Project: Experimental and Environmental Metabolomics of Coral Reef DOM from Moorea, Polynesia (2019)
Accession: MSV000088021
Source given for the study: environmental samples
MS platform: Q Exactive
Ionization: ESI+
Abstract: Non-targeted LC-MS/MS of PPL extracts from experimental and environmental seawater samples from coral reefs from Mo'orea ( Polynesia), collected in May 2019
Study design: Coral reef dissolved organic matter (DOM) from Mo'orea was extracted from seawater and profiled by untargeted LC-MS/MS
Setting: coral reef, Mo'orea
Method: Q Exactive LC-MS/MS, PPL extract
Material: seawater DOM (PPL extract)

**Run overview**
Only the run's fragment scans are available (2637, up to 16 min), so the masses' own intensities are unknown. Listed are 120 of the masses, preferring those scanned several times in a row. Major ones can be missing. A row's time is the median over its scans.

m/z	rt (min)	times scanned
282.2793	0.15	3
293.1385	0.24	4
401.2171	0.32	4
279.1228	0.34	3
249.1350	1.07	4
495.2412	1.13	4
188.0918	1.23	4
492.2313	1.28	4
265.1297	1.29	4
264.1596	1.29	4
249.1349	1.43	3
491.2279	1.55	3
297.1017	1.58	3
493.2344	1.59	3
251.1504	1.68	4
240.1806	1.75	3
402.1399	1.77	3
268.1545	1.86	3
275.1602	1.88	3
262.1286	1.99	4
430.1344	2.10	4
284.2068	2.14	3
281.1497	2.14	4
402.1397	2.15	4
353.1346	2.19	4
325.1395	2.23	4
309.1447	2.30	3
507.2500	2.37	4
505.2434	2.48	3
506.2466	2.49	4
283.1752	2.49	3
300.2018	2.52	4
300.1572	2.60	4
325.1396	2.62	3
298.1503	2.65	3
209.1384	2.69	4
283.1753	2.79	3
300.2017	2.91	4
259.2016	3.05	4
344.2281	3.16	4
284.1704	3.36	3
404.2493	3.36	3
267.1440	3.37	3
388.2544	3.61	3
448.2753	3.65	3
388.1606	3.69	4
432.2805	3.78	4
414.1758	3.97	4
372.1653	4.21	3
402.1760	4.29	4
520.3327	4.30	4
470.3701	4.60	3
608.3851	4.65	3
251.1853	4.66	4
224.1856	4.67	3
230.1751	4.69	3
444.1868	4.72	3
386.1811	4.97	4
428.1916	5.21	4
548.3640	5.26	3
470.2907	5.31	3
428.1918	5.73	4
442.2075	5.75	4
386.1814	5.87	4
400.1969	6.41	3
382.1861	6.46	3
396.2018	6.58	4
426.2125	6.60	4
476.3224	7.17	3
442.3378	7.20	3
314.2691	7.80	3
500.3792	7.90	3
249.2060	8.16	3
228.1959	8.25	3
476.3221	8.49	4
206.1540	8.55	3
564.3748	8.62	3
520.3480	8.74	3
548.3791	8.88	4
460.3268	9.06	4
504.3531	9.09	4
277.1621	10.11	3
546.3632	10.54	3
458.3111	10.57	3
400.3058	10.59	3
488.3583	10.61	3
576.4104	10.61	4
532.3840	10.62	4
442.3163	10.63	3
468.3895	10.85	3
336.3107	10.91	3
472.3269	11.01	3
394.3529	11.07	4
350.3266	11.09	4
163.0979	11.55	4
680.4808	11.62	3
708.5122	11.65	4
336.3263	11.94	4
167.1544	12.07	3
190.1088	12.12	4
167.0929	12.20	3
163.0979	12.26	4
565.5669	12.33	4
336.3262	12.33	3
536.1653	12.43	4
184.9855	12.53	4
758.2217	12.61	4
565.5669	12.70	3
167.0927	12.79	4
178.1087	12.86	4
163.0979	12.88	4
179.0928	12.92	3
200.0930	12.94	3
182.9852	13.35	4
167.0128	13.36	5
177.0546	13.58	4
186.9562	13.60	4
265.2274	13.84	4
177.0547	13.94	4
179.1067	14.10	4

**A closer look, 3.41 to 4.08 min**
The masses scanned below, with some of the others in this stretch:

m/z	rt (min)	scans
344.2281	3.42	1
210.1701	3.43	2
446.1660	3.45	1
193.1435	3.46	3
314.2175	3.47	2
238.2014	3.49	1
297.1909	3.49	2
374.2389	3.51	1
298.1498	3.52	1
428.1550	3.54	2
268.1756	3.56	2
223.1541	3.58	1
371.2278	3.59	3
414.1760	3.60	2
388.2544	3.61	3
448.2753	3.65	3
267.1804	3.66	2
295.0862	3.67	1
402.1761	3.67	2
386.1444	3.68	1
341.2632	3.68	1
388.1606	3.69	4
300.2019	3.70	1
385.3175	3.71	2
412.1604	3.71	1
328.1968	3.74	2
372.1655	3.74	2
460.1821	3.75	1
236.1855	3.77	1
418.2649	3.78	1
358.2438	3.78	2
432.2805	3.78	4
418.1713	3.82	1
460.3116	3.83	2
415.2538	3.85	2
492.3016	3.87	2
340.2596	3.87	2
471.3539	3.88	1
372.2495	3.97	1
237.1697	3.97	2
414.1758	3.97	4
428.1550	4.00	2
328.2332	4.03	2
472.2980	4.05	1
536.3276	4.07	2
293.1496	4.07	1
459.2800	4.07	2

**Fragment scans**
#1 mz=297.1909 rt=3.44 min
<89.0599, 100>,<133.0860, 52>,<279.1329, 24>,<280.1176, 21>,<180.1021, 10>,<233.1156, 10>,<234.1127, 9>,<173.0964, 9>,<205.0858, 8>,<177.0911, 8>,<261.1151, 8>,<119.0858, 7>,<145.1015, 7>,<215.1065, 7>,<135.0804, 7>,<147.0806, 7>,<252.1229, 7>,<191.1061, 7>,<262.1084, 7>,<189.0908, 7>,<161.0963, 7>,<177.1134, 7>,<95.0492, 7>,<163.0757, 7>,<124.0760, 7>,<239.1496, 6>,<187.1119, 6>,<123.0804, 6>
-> Tentative formulas, best first: C13H29O7+ 0.19. By mass alone: 133.0860 C6H13O3+, 124.0760 C7H10NO+, 95.0492 C6H7O+, 89.0599 C4H9O2+. Commonly read as 133.0860 (polyethylene glycol unit), 89.0599 (polyethylene glycol unit), though other structures fit.

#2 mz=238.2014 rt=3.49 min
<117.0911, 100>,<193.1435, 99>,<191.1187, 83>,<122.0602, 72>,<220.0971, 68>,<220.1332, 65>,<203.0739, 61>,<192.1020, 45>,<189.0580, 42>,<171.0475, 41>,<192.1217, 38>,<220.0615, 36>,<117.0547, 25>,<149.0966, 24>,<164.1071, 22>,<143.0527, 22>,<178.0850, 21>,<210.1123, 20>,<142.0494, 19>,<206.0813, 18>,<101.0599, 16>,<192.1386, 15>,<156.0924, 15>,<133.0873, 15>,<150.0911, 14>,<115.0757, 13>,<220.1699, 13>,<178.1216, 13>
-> Tentative composition C11H28NO4+. This scan alone may not settle the call.

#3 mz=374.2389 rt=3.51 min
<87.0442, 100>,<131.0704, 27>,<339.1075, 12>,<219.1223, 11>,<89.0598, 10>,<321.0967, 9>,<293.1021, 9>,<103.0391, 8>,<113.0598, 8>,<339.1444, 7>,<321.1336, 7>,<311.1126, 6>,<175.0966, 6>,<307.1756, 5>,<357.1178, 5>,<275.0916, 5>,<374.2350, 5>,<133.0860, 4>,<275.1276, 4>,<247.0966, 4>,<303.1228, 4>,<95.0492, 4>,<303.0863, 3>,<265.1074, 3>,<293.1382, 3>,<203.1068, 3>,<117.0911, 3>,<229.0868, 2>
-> C15H36NO9+; most likely C15H32O9 as [M+NH4]+. No structure assigned. This scan alone may not settle the call. (p = 0.87).
Ranked candidates for C15H32O9 [M+NH4]+: OCCOCCOCCOCCOCCOCCOCC(O)CO: 0.13 | something else: 0.87

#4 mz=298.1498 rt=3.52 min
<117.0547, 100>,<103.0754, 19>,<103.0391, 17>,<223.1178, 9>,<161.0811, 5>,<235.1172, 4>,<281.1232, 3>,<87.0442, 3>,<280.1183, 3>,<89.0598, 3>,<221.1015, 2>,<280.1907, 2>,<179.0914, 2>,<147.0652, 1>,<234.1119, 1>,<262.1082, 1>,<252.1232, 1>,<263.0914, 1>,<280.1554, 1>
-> [M+NH4]+ of C11H20O8; best candidate, uncertain: COC(=O)COCCOCCOCCOCC(=O)O. (p = 0.57).
Ranked candidates for C11H20O8 [M+NH4]+: COC(=O)COCCOCCOCCOCC(=O)O: 0.57 | something else: 0.43

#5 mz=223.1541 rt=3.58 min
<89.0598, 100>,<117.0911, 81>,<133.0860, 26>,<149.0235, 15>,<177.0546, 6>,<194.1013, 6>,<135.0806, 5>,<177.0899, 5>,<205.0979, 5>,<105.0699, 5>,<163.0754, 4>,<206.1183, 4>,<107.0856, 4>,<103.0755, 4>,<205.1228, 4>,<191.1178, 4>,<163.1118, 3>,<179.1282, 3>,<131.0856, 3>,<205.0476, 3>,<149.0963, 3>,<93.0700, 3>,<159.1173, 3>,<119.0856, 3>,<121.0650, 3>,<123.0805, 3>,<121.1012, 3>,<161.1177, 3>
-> [M+H]+ of C10H22O5; best candidate, uncertain: 3,6,9,12-Tetraoxatetradecan-1-ol, CCOCCOCCOCCOCCO. (p = 0.58).
Ranked candidates for C10H22O5 [M+H]+: 3,6,9,12-Tetraoxatetradecan-1-ol, CCOCCOCCOCCOCCO: 0.58 | something else: 0.42

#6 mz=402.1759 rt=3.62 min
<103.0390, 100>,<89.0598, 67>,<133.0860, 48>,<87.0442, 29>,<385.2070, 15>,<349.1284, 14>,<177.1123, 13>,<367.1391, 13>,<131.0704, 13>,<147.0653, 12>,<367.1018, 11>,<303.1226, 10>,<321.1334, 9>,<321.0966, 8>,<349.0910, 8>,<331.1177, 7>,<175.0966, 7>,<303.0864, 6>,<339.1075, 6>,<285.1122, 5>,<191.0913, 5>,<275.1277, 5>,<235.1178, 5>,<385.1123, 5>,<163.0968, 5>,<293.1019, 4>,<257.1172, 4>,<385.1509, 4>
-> Tentative composition C18H28NO9+. (p = 0.60)

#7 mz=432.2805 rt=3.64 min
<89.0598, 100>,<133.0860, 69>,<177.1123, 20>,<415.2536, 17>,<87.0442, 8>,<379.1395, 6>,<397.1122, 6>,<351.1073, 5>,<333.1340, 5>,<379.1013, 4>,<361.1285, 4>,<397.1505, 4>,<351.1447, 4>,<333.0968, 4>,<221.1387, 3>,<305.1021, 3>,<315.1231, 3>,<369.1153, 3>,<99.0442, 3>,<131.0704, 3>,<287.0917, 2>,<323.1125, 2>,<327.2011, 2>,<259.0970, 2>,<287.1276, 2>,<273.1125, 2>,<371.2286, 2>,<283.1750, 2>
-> Assigned ions: 415.2536 C18H39O10+, 177.1123 C8H17O4+, 133.0860 C6H13O3+, 89.0598 C4H9O2+, 87.0442 C4H7O2+. [M+NH4]+ of C18H38O10, probably Nonaethylene glycol, OCCOCCOCCOCCOCCOCCOCCOCCOCCO. (p = 0.85).
Ranked candidates for C18H38O10 [M+NH4]+: Nonaethylene glycol, OCCOCCOCCOCCOCCOCCOCCOCCOCCO: 0.85 | something else: 0.15

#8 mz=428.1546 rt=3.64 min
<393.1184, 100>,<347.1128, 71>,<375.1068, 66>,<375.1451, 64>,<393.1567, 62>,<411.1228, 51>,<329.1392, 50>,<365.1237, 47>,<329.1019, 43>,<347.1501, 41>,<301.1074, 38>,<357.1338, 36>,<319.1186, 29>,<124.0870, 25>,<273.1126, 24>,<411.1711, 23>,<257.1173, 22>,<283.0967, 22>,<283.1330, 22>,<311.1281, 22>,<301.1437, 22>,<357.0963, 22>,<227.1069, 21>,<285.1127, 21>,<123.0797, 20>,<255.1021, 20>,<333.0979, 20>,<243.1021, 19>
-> C19H26NO10+; most likely C19H22O10 as [M+NH4]+. No structure assigned. (p = 0.89)

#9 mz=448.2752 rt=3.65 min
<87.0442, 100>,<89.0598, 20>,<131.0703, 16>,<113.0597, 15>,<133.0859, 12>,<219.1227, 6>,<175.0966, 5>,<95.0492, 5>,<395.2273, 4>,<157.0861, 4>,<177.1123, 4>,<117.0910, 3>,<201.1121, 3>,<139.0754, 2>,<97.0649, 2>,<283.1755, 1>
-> Tentative composition C18H42NO11+. (p = 0.66)

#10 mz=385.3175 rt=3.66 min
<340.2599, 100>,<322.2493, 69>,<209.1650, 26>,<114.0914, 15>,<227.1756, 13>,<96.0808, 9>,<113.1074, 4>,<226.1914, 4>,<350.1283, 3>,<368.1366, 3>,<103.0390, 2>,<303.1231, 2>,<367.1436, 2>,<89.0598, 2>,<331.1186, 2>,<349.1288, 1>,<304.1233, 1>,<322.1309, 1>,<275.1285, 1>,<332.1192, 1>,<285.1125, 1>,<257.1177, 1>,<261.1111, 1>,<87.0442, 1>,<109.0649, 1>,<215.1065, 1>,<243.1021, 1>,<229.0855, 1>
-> C20H41N4O3+; most likely C20H40N4O3 as [M+H]+. No structure assigned. This scan alone may not settle the call. (p = 0.77).
Ranked candidates for C20H40N4O3 [M+H]+: CC(=O)NCCCCCCNC(=O)CCCCC(=O)NCCCCCCN (in silico): 0.14 | something else: 0.86

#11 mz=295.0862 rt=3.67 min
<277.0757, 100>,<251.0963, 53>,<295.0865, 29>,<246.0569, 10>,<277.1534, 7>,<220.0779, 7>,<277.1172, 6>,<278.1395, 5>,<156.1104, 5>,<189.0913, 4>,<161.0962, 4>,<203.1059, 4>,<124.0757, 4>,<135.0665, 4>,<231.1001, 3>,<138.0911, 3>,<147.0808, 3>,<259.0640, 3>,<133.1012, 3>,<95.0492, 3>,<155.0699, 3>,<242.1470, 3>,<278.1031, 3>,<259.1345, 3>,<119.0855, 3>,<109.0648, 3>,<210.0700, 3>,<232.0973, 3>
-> C12H15N4O3S+; most likely C12H14N4O3S as [M+H]+. No structure assigned. (p = 0.90)

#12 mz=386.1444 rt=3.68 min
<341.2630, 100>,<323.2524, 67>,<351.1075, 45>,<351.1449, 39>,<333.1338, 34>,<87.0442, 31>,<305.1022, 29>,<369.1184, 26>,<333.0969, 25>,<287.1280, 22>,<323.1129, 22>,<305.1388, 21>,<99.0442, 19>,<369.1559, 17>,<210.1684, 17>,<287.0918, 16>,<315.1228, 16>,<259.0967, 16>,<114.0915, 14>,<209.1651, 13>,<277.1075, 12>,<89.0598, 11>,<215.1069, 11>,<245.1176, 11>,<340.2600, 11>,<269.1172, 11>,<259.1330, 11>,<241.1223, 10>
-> Assigned ions: 369.1184 C17H21O9+, 351.1075 C17H19O8+, 305.1022 C16H17O6+, 87.0442 C4H7O2+. C17H24NO9+; most likely C17H20O9 as [M+NH4]+. No structure assigned. Much of the strong signal is not assigned to this ion.

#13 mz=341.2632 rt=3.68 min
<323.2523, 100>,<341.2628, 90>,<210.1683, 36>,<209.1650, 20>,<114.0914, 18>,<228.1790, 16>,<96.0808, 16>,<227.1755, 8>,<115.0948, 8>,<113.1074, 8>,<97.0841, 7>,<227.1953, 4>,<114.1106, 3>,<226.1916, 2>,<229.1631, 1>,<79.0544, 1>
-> Tentative composition C18H34N3O3+. What was isolated is the M+1 isotope of that ion.

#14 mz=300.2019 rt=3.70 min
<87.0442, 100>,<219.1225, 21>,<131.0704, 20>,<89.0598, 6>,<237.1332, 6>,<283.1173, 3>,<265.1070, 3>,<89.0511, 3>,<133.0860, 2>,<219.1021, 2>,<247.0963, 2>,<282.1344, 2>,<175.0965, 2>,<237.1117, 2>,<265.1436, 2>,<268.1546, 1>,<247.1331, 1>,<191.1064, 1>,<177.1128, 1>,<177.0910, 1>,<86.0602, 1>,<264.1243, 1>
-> [M+NH4]+ of C12H26O7; best candidate, uncertain: Hexaethylene glycol, OCCOCCOCCOCCOCCOCCO. (p = 0.60).
Ranked candidates for C12H26O7 [M+NH4]+: Hexaethylene glycol, OCCOCCOCCOCCOCCOCCO: 0.60 | something else: 0.40

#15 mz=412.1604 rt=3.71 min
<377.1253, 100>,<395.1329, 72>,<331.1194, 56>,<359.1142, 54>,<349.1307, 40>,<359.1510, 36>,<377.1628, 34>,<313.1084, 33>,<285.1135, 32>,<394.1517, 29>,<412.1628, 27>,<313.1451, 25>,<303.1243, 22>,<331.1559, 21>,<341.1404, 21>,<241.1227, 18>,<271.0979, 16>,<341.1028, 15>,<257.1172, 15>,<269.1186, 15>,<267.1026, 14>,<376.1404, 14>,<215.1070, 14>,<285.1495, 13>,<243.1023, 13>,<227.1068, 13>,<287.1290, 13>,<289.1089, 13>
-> Peaks explained: 395.1329 C19H23O9+, 313.1084 C18H17O5+. C19H26NO9+; most likely C19H22O9 as [M+NH4]+. No structure assigned.

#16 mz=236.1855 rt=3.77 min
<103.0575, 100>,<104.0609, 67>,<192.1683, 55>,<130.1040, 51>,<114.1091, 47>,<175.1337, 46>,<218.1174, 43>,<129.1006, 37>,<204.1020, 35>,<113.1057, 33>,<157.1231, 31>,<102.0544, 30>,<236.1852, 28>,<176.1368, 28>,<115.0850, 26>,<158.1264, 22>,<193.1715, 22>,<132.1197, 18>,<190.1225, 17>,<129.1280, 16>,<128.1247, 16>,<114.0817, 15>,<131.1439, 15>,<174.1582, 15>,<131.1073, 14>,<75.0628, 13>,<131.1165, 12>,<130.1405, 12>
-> By mass alone: 129.1280 C8H17O+.

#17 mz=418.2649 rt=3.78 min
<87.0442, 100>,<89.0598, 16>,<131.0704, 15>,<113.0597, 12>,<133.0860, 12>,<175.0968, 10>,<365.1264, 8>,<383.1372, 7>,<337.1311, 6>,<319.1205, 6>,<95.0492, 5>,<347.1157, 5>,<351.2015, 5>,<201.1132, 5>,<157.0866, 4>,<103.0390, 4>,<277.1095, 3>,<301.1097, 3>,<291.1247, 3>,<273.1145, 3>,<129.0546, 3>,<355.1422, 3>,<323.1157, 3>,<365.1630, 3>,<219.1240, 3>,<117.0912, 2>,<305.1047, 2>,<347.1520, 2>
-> C17H40NO10+; most likely C17H36O10 as [M+NH4]+. No structure assigned. (p = 0.75).
Ranked candidates for C17H36O10 [M+NH4]+: COC(O)COCCOCCOCCOCCOCCOCCOCCO: 0.16 | something else: 0.84

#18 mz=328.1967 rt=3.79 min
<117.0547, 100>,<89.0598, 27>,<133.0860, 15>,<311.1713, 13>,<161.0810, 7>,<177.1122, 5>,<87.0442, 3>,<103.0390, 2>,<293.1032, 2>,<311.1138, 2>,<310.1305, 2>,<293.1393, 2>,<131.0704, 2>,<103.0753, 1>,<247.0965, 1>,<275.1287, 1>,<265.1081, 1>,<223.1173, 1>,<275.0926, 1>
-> Tentatively COC(=O)COCCOCCOCCOCCOCCO or a related isomer (C13H26O8, [M+NH4]+). (p = 0.52).
Ranked candidates for C13H26O8 [M+NH4]+: COC(=O)COCCOCCOCCOCCOCCO: 0.24 | something else: 0.76

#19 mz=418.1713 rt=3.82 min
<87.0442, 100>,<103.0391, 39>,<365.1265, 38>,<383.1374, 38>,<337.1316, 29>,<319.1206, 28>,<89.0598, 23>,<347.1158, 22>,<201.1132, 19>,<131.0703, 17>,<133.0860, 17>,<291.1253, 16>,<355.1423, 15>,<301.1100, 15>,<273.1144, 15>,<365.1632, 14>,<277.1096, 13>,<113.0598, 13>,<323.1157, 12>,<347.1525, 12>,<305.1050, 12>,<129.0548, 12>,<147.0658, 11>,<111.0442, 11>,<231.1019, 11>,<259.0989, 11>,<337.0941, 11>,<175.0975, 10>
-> Ion formula C18H28NO10+; adduct and structure open. This scan alone may not settle the call.

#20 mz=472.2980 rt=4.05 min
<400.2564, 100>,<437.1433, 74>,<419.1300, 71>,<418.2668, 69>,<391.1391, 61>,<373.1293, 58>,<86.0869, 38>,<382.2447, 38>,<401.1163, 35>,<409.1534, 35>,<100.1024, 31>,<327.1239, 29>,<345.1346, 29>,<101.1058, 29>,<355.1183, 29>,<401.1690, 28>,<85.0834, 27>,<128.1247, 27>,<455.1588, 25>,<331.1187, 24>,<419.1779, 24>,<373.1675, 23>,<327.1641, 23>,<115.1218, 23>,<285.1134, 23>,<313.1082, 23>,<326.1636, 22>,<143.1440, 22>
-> Precursor loses 3 H2O to 418.2668.

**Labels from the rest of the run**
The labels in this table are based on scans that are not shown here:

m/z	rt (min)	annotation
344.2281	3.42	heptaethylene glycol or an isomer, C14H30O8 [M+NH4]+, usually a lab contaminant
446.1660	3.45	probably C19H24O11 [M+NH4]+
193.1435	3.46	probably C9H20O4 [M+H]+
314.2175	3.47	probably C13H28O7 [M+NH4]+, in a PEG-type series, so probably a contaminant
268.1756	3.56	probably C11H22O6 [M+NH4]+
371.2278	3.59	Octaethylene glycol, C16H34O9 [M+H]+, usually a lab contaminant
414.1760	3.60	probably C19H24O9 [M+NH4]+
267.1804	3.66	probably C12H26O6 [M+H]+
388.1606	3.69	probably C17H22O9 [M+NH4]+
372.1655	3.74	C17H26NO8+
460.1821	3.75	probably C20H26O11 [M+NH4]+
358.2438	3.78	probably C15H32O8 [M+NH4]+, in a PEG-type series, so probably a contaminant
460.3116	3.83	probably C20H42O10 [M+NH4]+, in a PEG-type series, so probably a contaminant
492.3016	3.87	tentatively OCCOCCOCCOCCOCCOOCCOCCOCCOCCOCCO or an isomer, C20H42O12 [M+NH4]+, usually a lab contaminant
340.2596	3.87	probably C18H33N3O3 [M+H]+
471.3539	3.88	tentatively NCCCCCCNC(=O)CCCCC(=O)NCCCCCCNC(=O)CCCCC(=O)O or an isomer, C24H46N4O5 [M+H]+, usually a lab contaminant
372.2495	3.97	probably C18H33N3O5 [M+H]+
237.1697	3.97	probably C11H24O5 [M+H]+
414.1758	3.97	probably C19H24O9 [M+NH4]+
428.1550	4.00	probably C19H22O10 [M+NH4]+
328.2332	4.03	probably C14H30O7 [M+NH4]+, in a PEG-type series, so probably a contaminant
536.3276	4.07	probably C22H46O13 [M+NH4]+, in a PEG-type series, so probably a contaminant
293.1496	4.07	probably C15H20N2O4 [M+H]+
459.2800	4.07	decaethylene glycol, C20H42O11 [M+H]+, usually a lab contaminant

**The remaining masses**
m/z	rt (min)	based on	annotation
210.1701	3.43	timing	probably [M+NH4]+ of the molecule that gives 193.1435 (C9H20O4)
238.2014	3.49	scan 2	tentatively C11H28NO4+
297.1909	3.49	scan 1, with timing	probably [M+H]+ of the molecule that gives 314.2175 (C13H28O7), in a PEG-type series, so probably a contaminant
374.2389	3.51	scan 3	probably C15H32O9 [M+NH4]+
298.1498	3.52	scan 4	tentatively COC(=O)COCCOCCOCCOCC(=O)O, C11H20O8 [M+NH4]+, usually a lab contaminant
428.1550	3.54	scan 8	probably C19H22O10 [M+NH4]+
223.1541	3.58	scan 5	tentatively 3,6,9,12-Tetraoxatetradecan-1-ol, C10H22O5 [M+H]+, usually a lab contaminant
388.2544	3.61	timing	probably [M+NH4]+ of the molecule that gives 371.2278 (Octaethylene glycol), usually a lab contaminant
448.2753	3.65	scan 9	tentatively C18H42NO11+, in a PEG-type series, so probably a contaminant
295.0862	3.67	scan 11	probably C12H14N4O3S [M+H]+
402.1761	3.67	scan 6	tentatively C18H28NO9+
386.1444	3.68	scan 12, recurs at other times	probably C17H20O9 [M+NH4]+ (the spectrum may be mixed) (perhaps background, or a peak's tail)
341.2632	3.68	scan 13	perhaps an isotope peak of C18H34N3O3+
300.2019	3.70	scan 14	tentatively Hexaethylene glycol, C12H26O7 [M+NH4]+, usually a lab contaminant
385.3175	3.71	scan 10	probably C20H40N4O3 [M+H]+
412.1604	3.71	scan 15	probably C19H22O9 [M+NH4]+
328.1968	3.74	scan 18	tentatively COC(=O)COCCOCCOCCOCCOCCO or an isomer, C13H26O8 [M+NH4]+, usually a lab contaminant
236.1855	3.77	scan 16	no label
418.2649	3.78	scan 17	probably C17H36O10 [M+NH4]+
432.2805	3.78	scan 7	likely Nonaethylene glycol, C18H38O10 [M+NH4]+, usually a lab contaminant
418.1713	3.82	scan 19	probably C18H28NO10+
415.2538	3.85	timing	probably [M+H]+ of the molecule that gives 432.2805 (likely Nonaethylene glycol), usually a lab contaminant
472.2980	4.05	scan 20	no label

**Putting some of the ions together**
- At 3.46 min, 2 masses probably come from one molecule, C9H20O4: 193.1435 [M+H]+ and 210.1701 [M+NH4]+.
- At 3.47 min, 2 masses probably come from one molecule, C13H28O7, in a PEG-type series, so probably a contaminant: 314.2175 [M+NH4]+ and 297.1909 [M+H]+.
- At 3.59 min, 2 masses probably come from one molecule, Octaethylene glycol (C16H34O9), usually a lab contaminant: 371.2278 [M+H]+ and 388.2544 [M+NH4]+.
- At 3.78 min, 2 masses probably come from one molecule, likely Nonaethylene glycol (C18H38O10), usually a lab contaminant: 432.2805 [M+NH4]+ and 415.2538 [M+H]+.